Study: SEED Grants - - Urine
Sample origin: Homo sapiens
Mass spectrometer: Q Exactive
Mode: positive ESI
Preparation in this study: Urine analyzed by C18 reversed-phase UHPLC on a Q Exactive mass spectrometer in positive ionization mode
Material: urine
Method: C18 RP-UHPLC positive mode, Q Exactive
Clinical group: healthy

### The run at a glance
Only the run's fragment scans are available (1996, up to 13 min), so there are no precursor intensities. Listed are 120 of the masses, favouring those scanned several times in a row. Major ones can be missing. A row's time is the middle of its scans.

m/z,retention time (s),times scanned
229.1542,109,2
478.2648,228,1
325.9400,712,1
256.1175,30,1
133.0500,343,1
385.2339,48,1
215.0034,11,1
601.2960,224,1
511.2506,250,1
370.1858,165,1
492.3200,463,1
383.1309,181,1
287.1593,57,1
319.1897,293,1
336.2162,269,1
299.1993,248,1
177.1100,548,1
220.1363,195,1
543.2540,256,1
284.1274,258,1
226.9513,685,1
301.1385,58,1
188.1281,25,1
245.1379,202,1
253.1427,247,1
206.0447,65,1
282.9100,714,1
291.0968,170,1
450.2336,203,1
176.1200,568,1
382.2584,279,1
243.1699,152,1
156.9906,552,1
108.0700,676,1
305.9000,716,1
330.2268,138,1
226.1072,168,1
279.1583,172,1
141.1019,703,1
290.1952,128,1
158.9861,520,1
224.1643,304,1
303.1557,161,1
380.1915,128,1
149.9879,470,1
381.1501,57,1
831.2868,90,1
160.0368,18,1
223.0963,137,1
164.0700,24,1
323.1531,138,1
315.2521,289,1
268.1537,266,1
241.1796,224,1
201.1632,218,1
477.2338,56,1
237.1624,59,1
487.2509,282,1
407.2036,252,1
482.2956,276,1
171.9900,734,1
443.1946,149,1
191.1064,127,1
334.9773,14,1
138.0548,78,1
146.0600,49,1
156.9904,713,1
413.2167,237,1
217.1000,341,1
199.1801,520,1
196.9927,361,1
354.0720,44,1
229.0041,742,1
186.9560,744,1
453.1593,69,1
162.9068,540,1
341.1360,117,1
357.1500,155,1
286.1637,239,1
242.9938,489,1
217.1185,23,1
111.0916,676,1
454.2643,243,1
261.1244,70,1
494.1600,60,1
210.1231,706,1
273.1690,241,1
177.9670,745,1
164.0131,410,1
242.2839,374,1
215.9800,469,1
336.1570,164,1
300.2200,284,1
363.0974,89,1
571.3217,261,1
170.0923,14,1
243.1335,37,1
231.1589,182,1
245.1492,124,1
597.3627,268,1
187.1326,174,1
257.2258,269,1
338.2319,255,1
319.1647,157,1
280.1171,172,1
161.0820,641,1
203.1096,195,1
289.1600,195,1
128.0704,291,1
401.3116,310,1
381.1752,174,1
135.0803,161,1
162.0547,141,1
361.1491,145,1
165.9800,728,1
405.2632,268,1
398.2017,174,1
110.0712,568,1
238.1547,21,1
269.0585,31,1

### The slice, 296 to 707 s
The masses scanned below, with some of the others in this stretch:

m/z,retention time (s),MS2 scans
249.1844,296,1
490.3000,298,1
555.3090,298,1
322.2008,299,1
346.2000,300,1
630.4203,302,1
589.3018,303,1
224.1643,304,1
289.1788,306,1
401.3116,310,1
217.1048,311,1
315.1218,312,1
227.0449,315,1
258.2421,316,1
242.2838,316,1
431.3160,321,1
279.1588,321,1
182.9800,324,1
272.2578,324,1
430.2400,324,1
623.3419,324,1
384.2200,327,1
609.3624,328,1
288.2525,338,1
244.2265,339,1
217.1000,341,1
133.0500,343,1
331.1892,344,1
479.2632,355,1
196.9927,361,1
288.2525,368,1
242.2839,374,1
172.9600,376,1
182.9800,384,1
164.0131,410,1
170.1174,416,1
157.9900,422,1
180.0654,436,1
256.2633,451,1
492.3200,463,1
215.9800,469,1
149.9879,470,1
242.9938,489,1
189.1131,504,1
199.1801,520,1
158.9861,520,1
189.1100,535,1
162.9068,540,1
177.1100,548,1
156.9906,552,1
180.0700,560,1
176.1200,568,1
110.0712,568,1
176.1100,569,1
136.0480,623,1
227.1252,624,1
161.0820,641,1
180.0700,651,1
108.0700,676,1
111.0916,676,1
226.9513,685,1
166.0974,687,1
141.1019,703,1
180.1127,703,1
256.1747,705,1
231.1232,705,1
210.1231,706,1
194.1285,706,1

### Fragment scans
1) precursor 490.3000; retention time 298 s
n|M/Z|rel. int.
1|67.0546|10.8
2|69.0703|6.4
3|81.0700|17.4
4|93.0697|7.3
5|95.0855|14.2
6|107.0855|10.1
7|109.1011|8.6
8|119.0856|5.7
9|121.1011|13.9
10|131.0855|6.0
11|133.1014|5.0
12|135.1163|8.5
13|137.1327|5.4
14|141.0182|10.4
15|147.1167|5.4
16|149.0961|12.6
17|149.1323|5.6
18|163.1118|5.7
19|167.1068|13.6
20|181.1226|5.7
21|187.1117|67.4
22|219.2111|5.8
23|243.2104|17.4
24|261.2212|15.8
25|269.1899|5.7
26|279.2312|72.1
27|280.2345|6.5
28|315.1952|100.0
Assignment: C24H44NO9+; most likely C24H40O9 as [M+NH4]+. No structure assigned. Estimated probability 0.93. Class: Fatty Acyls.
Peak assignments:
  279.2312 C18H31O2+
  269.1899 C19H25O+
  261.2212 C18H29O+
  243.2104 C18H27+
  219.2111 C16H27+
  187.1117 C13H15O+
  181.1226 C11H17O2+
  167.1068 C10H15O2+
  163.1118 C11H15O+
  149.1323 C11H17+
  149.0961 C10H13O+
  147.1167 C11H15+
  141.0182 C6H5O4+
  137.1327 C10H17+
  135.1163 C10H15+
  133.1014 C10H13+
  131.0855 C10H11+
  121.1011 C9H13+
  119.0856 C9H11+
  109.1011 C8H13+
  107.0855 C8H11+
  95.0855 C7H11+
  93.0697 C7H9+
  81.0700 C6H9+
  69.0703 C5H9+
  67.0546 C5H7+

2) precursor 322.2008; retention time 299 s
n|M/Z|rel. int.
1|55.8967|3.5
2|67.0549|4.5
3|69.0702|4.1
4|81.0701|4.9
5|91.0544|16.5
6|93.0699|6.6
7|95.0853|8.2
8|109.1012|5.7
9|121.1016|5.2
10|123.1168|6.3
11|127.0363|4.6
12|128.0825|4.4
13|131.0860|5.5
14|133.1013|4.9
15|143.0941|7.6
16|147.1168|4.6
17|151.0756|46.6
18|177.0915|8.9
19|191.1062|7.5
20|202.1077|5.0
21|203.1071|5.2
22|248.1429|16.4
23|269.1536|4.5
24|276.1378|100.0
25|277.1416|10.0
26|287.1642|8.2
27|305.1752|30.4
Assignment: Tentative composition C18H28NO4+.

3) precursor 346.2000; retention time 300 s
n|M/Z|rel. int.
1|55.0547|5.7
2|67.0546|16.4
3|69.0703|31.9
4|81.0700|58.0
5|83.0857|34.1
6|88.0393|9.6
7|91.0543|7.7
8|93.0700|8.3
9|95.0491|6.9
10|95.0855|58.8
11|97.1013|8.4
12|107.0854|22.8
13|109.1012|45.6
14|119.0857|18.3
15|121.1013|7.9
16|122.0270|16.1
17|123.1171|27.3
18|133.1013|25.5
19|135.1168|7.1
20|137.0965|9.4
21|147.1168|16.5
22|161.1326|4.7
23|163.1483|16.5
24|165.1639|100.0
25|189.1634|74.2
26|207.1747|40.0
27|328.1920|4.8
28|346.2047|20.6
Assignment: Formula only (level 4): ion C20H28NO4+; adduct uncertain.
Peak assignments:
  346.2047 C20H28NO4+ (precursor)
  328.1920 C20H26NO3+
  207.1747 C14H23O+
  189.1634 C14H21+
  165.1639 C12H21+
  163.1483 C12H19+
  161.1326 C12H17+
  147.1168 C11H15+
  137.0965 C9H13O+
  135.1168 C10H15+
  133.1013 C10H13+
  123.1171 C9H15+
  121.1013 C9H13+
  119.0857 C9H11+
  109.1012 C8H13+
  107.0854 C8H11+
  97.1013 C7H13+
  95.0855 C7H11+
  95.0491 C6H7O+
  93.0700 C7H9+
  91.0543 C7H7+
  88.0393 C3H6NO2+
  83.0857 C6H11+
  81.0700 C6H9+
  69.0703 C5H9+
  67.0546 C5H7+
  55.0547 C4H7+

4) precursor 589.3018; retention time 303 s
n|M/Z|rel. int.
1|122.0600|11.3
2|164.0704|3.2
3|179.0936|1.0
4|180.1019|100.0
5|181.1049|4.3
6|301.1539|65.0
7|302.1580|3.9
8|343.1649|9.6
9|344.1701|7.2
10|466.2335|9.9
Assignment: C33H41N4O6+; most likely C33H40N4O6 as [M+H]+. No structure assigned. Estimated probability 0.96.
Peak assignments:
  466.2335 C26H32N3O5+
  343.1649 C19H23N2O4+
  301.1539 C17H21N2O3+
  180.1019 C10H14NO2+
  122.0600 C7H8NO+
Ranked candidates for C33H40N4O6 [M+H]+:
  C=CC1=C(C)C(Cc2[nH]c(Cc3[nH]c(CC4NC(=O)C(C)=C4C=C)c(C)c3CCC(=O)O)c(CCC(=O)O)c2C)NC1=O, p=23%
  CCC1=C(C)C(=O)NC1=Cc1[nH]c(Cc2[nH]c(C=C3NC(=O)C(C)=C3CC)c(C)c2CCC(=O)O)c(CCC(=O)O)c1C, p=3%
  C=CC1=C(C)C(Cc2[nH]c(Cc3[nH]c(CC4NC(=O)C(C=C)=C4C)c(C)c3CCC(=O)O)c(CCC(=O)O)c2C)NC1=O (in silico), p=3%
  other, p=71%

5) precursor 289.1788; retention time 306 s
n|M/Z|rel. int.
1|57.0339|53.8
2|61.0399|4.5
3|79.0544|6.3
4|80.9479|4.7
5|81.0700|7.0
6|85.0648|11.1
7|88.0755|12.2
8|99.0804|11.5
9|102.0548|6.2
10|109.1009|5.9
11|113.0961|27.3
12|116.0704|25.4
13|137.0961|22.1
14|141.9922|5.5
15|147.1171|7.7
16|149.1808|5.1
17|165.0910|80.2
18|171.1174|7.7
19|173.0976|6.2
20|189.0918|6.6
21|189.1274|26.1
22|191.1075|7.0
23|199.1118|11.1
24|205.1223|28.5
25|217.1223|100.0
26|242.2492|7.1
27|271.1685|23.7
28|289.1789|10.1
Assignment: Tentative composition C18H25O3+. Estimated probability 0.83.
Peak assignments:
  289.1789 C18H25O3+ (precursor)
  271.1685 C18H23O2+
  217.1223 C14H17O2+
  205.1223 C13H17O2+
  199.1118 C14H15O+
  191.1075 C12H15O2+
  189.1274 C13H17O+
  189.0918 C12H13O2+
  171.1174 C13H15+
  165.0910 C10H13O2+
  147.1171 C11H15+
  137.0961 C9H13O+
  113.0961 C7H13O+
  109.1009 C8H13+
  99.0804 C6H11O+
  85.0648 C5H9O+
  81.0700 C6H9+
  79.0544 C6H7+
  57.0339 C3H5O+

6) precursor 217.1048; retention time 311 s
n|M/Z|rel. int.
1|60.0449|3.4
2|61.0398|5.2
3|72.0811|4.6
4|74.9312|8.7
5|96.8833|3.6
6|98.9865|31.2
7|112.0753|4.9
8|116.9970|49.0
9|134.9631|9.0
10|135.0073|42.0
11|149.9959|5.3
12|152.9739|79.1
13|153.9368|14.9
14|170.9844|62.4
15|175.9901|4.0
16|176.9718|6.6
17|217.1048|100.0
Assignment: Likely inorganic or metal-containing ion. A better scan would help confirm this. Estimated probability 0.78.

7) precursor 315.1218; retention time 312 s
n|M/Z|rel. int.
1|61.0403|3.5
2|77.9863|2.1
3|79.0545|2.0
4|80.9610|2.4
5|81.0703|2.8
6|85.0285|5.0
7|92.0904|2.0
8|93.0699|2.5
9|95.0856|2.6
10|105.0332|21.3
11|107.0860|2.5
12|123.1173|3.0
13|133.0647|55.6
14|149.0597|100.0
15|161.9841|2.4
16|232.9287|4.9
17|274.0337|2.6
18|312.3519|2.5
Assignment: C18H19O5+; most likely C18H18O5 as [M+H]+. No structure assigned. Estimated probability 0.92. Class: Furanoid lignans.
Peak assignments:
  149.0597 C9H9O2+
  133.0647 C9H9O+
  105.0332 C7H5O+
  85.0285 C4H5O2+
Ranked candidates for C18H18O5 [M+H]+:
  4-Hydroxyenterolactone, O=C1OCC(Cc2cccc(O)c2)C1Cc1ccc(O)c(O)c1, p=7%
  4'-Hydroxyenterolactone, O=C1OCC(Cc2ccc(O)c(O)c2)C1Cc1cccc(O)c1, p=5%
  5-Hydroxyenterolactone, O=C1OCC(Cc2cccc(O)c2)C1Cc1cc(O)cc(O)c1, p=4%
  6'-Hydroxyenterolactone, O=C1OCC(Cc2cc(O)ccc2O)C1Cc1cccc(O)c1, p=3%
  other, p=81%

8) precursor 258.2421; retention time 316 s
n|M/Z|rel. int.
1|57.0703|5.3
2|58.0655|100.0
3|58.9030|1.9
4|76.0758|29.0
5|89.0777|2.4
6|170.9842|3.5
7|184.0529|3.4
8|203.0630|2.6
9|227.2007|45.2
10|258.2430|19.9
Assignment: C15H32NO2+; most likely C15H31NO2 as [M+H]+. No structure assigned. Estimated probability 0.99.
Peak assignments:
  258.2430 C15H32NO2+ (precursor)
  227.2007 C14H27O2+
  76.0758 C3H10NO+
  58.0655 C3H8N+
  57.0703 C4H9+

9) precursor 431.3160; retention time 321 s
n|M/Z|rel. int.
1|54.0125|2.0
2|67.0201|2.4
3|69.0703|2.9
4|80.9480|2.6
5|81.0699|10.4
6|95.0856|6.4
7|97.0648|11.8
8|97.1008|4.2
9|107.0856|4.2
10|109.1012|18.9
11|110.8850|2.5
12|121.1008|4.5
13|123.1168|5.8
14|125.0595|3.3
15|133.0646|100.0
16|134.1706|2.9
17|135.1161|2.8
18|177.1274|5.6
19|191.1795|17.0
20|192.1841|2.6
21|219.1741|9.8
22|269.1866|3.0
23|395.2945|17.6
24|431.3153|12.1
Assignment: [M+H]+ of C27H42O4; a weak lead is CC(CCCC(C)C1CCC2C3C(O)CC4=CC(=O)CCC4(C)C3CCC12C)C(=O)O or something close to it. Estimated probability 0.55.
Peak assignments:
  431.3153 C27H43O4+ (precursor)
  395.2945 C27H39O2+
  219.1741 C15H23O+
  191.1795 C14H23+
  177.1274 C12H17O+
  133.0646 C9H9O+
  123.1168 C9H15+
  121.1008 C9H13+
  109.1012 C8H13+
  107.0856 C8H11+
  97.1008 C7H13+
  97.0648 C6H9O+
  95.0856 C7H11+
  81.0699 C6H9+
Ranked candidates for C27H42O4 [M+H]+:
  CC(CCCC(C)C1CCC2C3C(O)CC4=CC(=O)CCC4(C)C3CCC12C)C(=O)O, p=34%
  other, p=66%

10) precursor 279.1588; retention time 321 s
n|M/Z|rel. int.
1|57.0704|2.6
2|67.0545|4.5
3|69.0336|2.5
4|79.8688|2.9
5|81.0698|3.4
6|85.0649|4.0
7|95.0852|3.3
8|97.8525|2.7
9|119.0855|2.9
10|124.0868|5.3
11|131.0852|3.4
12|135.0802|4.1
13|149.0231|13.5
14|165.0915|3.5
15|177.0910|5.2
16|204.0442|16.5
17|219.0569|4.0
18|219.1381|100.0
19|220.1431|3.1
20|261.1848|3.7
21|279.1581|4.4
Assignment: The ion is C16H23O4+. Estimated probability 1.00.
Peak assignments:
  279.1581 C16H23O4+ (precursor)
  219.1381 C14H19O2+
  177.0910 C11H13O2+
  149.0231 C8H5O3+
  135.0802 C9H11O+
  85.0649 C5H9O+
  67.0545 C5H7+

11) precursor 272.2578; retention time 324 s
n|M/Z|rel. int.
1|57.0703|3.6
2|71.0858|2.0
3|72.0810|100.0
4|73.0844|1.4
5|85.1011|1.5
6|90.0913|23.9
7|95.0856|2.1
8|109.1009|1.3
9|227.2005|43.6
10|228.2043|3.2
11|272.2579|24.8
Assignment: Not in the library, but it fragments like Lauryl diethanolamide (CCCCCCCCCCCC(=O)N(CCO)CCO) offset by -15.9949 = -O. Likely C16H33NO2, observed as [M+H]+. Most simply one oxygen fewer (a deoxy form), position undetermined. The formula is firmer than the structure.
Peak assignments:
  272.2579 C16H34NO2+ (precursor)
  227.2005 C14H27O2+
  109.1009 C8H13+
  95.0856 C7H11+
  90.0913 C4H12NO+
  85.1011 C6H13+
  72.0810 C4H10N+
  71.0858 C5H11+
  57.0703 C4H9+

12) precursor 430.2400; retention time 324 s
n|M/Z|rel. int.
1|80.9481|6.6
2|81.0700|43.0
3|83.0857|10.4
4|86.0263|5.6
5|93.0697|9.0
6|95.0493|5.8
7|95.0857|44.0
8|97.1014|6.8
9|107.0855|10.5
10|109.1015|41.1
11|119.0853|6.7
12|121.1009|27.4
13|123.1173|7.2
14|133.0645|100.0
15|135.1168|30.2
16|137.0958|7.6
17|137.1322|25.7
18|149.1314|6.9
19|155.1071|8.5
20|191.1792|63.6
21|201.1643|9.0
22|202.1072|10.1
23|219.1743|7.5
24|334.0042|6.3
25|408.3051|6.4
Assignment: C21H36NO8+; most likely C21H32O8 as [M+NH4]+. No structure assigned. Estimated probability 0.89.
Peak assignments:
  219.1743 C15H23O+
  202.1072 C9H16NO4+
  201.1643 C15H21+
  191.1792 C14H23+
  155.1071 C9H15O2+
  137.1322 C10H17+
  137.0958 C9H13O+
  135.1168 C10H15+
  133.0645 C9H9O+
  123.1173 C9H15+
  121.1009 C9H13+
  119.0853 C9H11+
  109.1015 C8H13+
  107.0855 C8H11+
  97.1014 C7H13+
  95.0857 C7H11+
  95.0493 C6H7O+
  93.0697 C7H9+
  83.0857 C6H11+
  81.0700 C6H9+
Ranked candidates for C21H32O8 [M+NH4]+:
  CC(C)=CCCC(C)=CCCC(C)=CC(=O)OC1OC(C(=O)O)C(O)C(O)C1O (in silico), p=16%
  other, p=84%

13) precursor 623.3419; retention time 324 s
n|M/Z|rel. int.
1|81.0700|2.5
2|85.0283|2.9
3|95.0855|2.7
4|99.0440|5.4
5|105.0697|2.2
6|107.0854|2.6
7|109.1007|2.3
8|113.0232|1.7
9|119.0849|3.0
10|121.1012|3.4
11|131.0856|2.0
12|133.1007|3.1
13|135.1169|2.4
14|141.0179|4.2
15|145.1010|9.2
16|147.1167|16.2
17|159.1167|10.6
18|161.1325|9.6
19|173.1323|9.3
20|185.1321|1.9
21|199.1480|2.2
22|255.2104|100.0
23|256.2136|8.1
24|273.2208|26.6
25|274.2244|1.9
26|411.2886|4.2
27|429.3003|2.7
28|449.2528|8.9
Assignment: C33H51O11+; most likely C33H50O11 as [M+H]+. No structure assigned. Estimated probability 0.95. Class: Steroids and steroid derivatives.
Peak assignments:
  449.2528 C25H37O7+
  411.2886 C27H39O3+
  273.2208 C19H29O+
  255.2104 C19H27+
  173.1323 C13H17+
  161.1325 C12H17+
  159.1167 C12H15+
  147.1167 C11H15+
  145.1010 C11H13+
  141.0179 C6H5O4+
  99.0440 C5H7O2+
Ranked candidates for C33H50O11 [M+H]+:
  CC1C2C(CC3C4CCC5CC(OC6OC(C(=O)O)C(O)C(O)C6O)CCC5(C)C4CCC32C)OC12CCC(C(=O)O)CO2 (in silico), p=14%
  other, p=86%

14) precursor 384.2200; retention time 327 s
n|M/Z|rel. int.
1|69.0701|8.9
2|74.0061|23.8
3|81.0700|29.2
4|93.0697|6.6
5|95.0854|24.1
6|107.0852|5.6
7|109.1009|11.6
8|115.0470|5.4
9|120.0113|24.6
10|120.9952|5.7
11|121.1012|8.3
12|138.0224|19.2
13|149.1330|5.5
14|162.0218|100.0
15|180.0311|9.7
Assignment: The ion is C20H34NO4S+. Estimated probability 0.98.
Peak assignments:
  162.0218 C5H8NO3S+
  149.1330 C11H17+
  138.0224 C3H8NO3S+
  121.1012 C9H13+
  120.9952 C3H5O3S+
  120.0113 C3H6NO2S+
  109.1009 C8H13+
  107.0852 C8H11+
  95.0854 C7H11+
  93.0697 C7H9+
  81.0700 C6H9+
  74.0061 C2H4NS+
  69.0701 C5H9+

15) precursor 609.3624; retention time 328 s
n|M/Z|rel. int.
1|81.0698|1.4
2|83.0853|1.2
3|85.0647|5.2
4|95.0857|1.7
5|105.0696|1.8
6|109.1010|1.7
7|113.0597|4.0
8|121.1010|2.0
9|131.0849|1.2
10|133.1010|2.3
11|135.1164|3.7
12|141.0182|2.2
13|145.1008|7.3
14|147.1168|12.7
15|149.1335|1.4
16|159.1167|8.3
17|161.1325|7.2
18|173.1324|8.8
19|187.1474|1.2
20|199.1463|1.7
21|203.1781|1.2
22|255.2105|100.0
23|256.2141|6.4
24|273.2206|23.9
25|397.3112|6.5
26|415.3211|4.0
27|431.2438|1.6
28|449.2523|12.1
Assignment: C33H53O10+; most likely C33H52O10 as [M+H]+. No structure assigned. Estimated probability 0.98. Class: Steroids and steroid derivatives.
Peak assignments:
  449.2523 C25H37O7+
  397.3112 C27H41O2+
  273.2206 C19H29O+
  255.2105 C19H27+
  173.1324 C13H17+
  161.1325 C12H17+
  159.1167 C12H15+
  147.1168 C11H15+
  145.1008 C11H13+
  113.0597 C6H9O2+
  85.0647 C5H9O+

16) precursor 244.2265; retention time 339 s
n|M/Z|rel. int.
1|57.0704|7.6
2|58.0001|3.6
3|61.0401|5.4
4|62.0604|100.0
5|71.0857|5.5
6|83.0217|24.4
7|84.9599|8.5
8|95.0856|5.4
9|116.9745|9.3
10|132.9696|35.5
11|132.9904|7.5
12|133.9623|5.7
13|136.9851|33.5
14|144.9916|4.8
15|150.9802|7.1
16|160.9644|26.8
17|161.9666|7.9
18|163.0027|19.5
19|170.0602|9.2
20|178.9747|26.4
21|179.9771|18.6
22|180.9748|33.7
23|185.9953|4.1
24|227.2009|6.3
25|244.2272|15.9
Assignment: Fragments are those of a N-acylethanolamine. Mass fits NAE 12:0, C14H29NO2, as [M+H]+.
Peak assignments:
  244.2272 C14H30NO2+ (precursor)
  227.2009 C14H27O2+
  95.0856 C7H11+
  71.0857 C5H11+
  62.0604 C2H8NO+
  57.0704 C4H9+

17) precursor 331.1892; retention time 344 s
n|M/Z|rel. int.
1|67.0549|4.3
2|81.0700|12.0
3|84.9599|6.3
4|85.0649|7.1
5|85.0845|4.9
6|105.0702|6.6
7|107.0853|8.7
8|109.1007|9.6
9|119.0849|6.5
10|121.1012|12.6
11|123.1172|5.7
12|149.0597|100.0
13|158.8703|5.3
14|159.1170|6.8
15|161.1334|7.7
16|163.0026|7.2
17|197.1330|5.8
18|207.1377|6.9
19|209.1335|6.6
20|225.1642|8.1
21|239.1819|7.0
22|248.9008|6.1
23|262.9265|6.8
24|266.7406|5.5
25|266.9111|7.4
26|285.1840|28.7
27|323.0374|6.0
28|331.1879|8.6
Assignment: The ion is C20H27O4+. Estimated probability 0.96.
Peak assignments:
  331.1879 C20H27O4+ (precursor)
  285.1840 C19H25O2+
  225.1642 C17H21+
  209.1335 C16H17+
  207.1377 C13H19O2+
  197.1330 C15H17+
  161.1334 C12H17+
  159.1170 C12H15+
  149.0597 C9H9O2+
  123.1172 C9H15+
  121.1012 C9H13+
  119.0849 C9H11+
  109.1007 C8H13+
  107.0853 C8H11+
  105.0702 C8H9+
  85.0649 C5H9O+
  81.0700 C6H9+
  67.0549 C5H7+

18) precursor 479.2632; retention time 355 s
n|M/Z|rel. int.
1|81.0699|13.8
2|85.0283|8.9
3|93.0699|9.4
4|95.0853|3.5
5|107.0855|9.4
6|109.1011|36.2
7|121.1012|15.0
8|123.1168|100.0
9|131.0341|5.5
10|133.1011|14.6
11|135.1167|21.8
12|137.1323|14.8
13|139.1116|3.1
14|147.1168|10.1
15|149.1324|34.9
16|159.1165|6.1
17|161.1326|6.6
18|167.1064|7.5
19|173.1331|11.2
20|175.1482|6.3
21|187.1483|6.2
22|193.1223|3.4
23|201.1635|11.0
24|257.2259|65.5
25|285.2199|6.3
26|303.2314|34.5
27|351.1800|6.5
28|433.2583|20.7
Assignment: The ion is C26H39O8+. Estimated probability 0.99.
Peak assignments:
  433.2583 C25H37O6+
  351.1800 C19H27O6+
  303.2314 C20H31O2+
  285.2199 C20H29O+
  257.2259 C19H29+
  201.1635 C15H21+
  187.1483 C14H19+
  175.1482 C13H19+
  173.1331 C13H17+
  167.1064 C10H15O2+
  161.1326 C12H17+
  159.1165 C12H15+
  149.1324 C11H17+
  147.1168 C11H15+
  137.1323 C10H17+
  135.1167 C10H15+
  133.1011 C10H13+
  131.0341 C5H7O4+
  123.1168 C9H15+
  121.1012 C9H13+
  109.1011 C8H13+
  107.0855 C8H11+
  93.0699 C7H9+
  85.0283 C4H5O2+
  81.0699 C6H9+

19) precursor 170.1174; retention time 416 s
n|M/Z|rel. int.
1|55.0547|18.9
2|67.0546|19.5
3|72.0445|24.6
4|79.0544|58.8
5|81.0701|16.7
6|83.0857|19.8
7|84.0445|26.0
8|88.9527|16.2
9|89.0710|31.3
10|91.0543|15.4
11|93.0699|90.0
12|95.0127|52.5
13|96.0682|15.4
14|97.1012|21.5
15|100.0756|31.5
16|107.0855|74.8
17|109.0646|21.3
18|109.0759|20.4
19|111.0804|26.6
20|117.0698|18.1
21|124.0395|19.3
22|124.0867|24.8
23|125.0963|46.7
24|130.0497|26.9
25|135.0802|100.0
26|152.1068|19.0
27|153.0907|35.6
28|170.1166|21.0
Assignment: The ion is C9H16NO2+. Estimated probability 0.99.
Peak assignments:
  170.1166 C9H16NO2+ (precursor)
  153.0907 C9H13O2+
  152.1068 C9H14NO+
  135.0802 C9H11O+
  125.0963 C8H13O+
  117.0698 C9H9+
  111.0804 C7H11O+
  109.0646 C7H9O+
  107.0855 C8H11+
  100.0756 C5H10NO+
  97.1012 C7H13+
  93.0699 C7H9+
  91.0543 C7H7+
  84.0445 C4H6NO+
  83.0857 C6H11+
  81.0701 C6H9+
  79.0544 C6H7+
  72.0445 C3H6NO+
  67.0546 C5H7+
  55.0547 C4H7+

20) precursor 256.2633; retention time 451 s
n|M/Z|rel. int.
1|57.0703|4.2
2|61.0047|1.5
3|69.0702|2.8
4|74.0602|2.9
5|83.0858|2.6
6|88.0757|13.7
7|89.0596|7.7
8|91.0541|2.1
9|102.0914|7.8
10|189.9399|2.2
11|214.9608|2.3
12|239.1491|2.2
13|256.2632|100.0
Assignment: C16H34NO+; most likely C16H33NO as [M+H]+. No structure assigned. Estimated probability 0.94.
Peak assignments:
  256.2632 C16H34NO+ (precursor)
  102.0914 C5H12NO+
  88.0757 C4H10NO+
  83.0858 C6H11+
  74.0602 C3H8NO+
  69.0702 C5H9+
  57.0703 C4H9+
Ranked candidates for C16H33NO [M+H]+:
  Palmitamide, CCCCCCCCCCCCCCCC(N)=O, p=41%
  other, p=59%

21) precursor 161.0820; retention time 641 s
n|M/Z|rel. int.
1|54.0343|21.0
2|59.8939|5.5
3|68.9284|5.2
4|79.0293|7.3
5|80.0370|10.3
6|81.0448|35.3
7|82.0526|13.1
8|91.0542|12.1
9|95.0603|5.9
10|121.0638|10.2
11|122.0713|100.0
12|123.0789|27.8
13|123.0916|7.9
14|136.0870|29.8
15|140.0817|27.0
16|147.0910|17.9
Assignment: The ion is C8H9N4+. Estimated probability 0.99.
Peak assignments:
  122.0713 C6H8N3+
  121.0638 C6H7N3+•
  95.0603 C5H7N2+
  81.0448 C4H5N2+
  80.0370 C4H4N2+•
  79.0293 C4H3N2+
  54.0343 C3H4N+

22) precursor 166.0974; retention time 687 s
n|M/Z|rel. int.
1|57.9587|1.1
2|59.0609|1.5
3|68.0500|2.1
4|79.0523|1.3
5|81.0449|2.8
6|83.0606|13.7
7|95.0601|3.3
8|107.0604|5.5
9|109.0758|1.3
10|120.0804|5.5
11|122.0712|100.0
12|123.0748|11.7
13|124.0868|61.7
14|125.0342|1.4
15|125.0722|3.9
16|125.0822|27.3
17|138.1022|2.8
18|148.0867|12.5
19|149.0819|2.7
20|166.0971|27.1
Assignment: C8H12N3O+; most likely C8H11N3O as [M+H]+. No structure assigned. Estimated probability 0.89.
Peak assignments:
  166.0971 C8H12N3O+ (precursor)
  148.0867 C8H10N3+
  124.0868 C6H10N3+
  122.0712 C6H8N3+
  107.0604 C6H7N2+
  83.0606 C4H7N2+
Ranked candidates for C8H11N3O [M+H]+:
  N-[(2-methylpyrimidin-4-yl)methyl]acetamide, CC(=O)NCc1ccnc(C)n1, p=5%
  CC(=O)Cc1cnc(C)nc1N (in silico), p=5%
  Cc1ncc(CCC=O)c(N)n1 (in silico), p=3%
  other, p=87%

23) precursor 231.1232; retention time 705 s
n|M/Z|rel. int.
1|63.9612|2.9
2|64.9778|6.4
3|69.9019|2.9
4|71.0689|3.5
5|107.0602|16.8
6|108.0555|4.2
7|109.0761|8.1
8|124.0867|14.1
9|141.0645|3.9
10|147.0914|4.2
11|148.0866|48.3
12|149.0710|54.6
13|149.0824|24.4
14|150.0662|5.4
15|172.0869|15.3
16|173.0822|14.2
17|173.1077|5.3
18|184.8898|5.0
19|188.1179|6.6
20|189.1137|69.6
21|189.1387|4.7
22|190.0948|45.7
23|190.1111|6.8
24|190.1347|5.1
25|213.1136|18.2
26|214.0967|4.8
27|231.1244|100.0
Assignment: The ion is C12H15N4O+. Estimated probability 0.99.
Peak assignments:
  231.1244 C12H15N4O+ (precursor)
  214.0967 C12H12N3O+
  213.1136 C12H13N4+
  189.1137 C10H13N4+
  188.1179 C11H14N3+
  173.1077 C11H13N2+
  173.0822 C9H9N4+
  172.0869 C10H10N3+
  150.0662 C7H8N3O+
  149.0824 C7H9N4+
  149.0710 C8H9N2O+
  148.0866 C8H10N3+
  147.0914 C9H11N2+
  124.0867 C6H10N3+
  109.0761 C6H9N2+
  108.0555 C5H6N3+
  107.0602 C6H7N2+

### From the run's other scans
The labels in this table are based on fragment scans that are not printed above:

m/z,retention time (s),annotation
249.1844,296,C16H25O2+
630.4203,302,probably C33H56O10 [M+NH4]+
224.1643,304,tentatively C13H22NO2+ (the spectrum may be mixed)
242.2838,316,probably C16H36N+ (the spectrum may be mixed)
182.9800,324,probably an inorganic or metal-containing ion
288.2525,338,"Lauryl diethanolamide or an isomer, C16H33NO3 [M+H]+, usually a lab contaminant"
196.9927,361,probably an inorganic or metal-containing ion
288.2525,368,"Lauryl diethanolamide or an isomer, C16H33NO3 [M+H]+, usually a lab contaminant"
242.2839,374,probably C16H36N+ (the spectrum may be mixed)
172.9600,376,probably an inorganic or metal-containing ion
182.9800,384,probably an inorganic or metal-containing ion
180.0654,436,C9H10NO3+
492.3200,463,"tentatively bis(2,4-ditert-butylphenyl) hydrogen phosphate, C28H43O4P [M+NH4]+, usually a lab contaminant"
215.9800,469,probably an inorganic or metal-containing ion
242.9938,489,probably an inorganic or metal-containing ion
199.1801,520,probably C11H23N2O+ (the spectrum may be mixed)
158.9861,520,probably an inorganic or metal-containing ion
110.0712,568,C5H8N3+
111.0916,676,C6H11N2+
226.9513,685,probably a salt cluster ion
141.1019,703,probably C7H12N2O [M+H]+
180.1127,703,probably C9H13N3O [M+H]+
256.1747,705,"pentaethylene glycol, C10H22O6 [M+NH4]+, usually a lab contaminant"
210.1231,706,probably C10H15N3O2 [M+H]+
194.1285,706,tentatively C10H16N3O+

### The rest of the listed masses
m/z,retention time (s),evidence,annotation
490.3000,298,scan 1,probably C24H40O9 [M+NH4]+
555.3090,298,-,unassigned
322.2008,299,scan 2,tentatively C18H28NO4+
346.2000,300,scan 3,C20H28NO4+
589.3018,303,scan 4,probably C33H40N4O6 [M+H]+
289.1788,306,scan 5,tentatively C18H25O3+
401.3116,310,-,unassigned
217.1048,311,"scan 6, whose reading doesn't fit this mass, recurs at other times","unassigned (perhaps background, or a peak's tail)"
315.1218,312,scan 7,probably C18H18O5 [M+H]+
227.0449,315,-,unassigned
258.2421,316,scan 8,probably C15H31NO2 [M+H]+
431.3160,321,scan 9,"tentatively CC(CCCC(C)C1CCC2C3C(O)CC4=CC(=O)CCC4(C)C3CCC12C)C(=O)O or an isomer, C27H42O4 [M+H]+"
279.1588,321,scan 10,C16H23O4+
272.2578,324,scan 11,probably C16H33NO2 [M+H]+
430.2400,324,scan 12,probably C21H32O8 [M+NH4]+
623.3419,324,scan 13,probably C33H50O11 [M+H]+
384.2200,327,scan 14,C20H34NO4S+
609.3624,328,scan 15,probably C33H52O10 [M+H]+
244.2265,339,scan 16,"NAE 12:0, C14H29NO2 [M+H]+"
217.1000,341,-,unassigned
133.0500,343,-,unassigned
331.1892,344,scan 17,C20H27O4+
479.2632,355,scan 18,C26H39O8+
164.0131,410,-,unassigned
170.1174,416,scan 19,C9H16NO2+
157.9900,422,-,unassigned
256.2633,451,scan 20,probably C16H33NO [M+H]+
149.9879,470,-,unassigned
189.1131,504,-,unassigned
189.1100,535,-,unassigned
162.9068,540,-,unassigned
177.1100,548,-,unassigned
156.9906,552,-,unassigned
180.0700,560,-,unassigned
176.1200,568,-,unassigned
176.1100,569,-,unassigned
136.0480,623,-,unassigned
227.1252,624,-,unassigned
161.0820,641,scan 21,C8H9N4+
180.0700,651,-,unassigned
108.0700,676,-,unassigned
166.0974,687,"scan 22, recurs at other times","probably C8H11N3O [M+H]+ (perhaps background, or a peak's tail)"
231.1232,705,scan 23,C12H15N4O+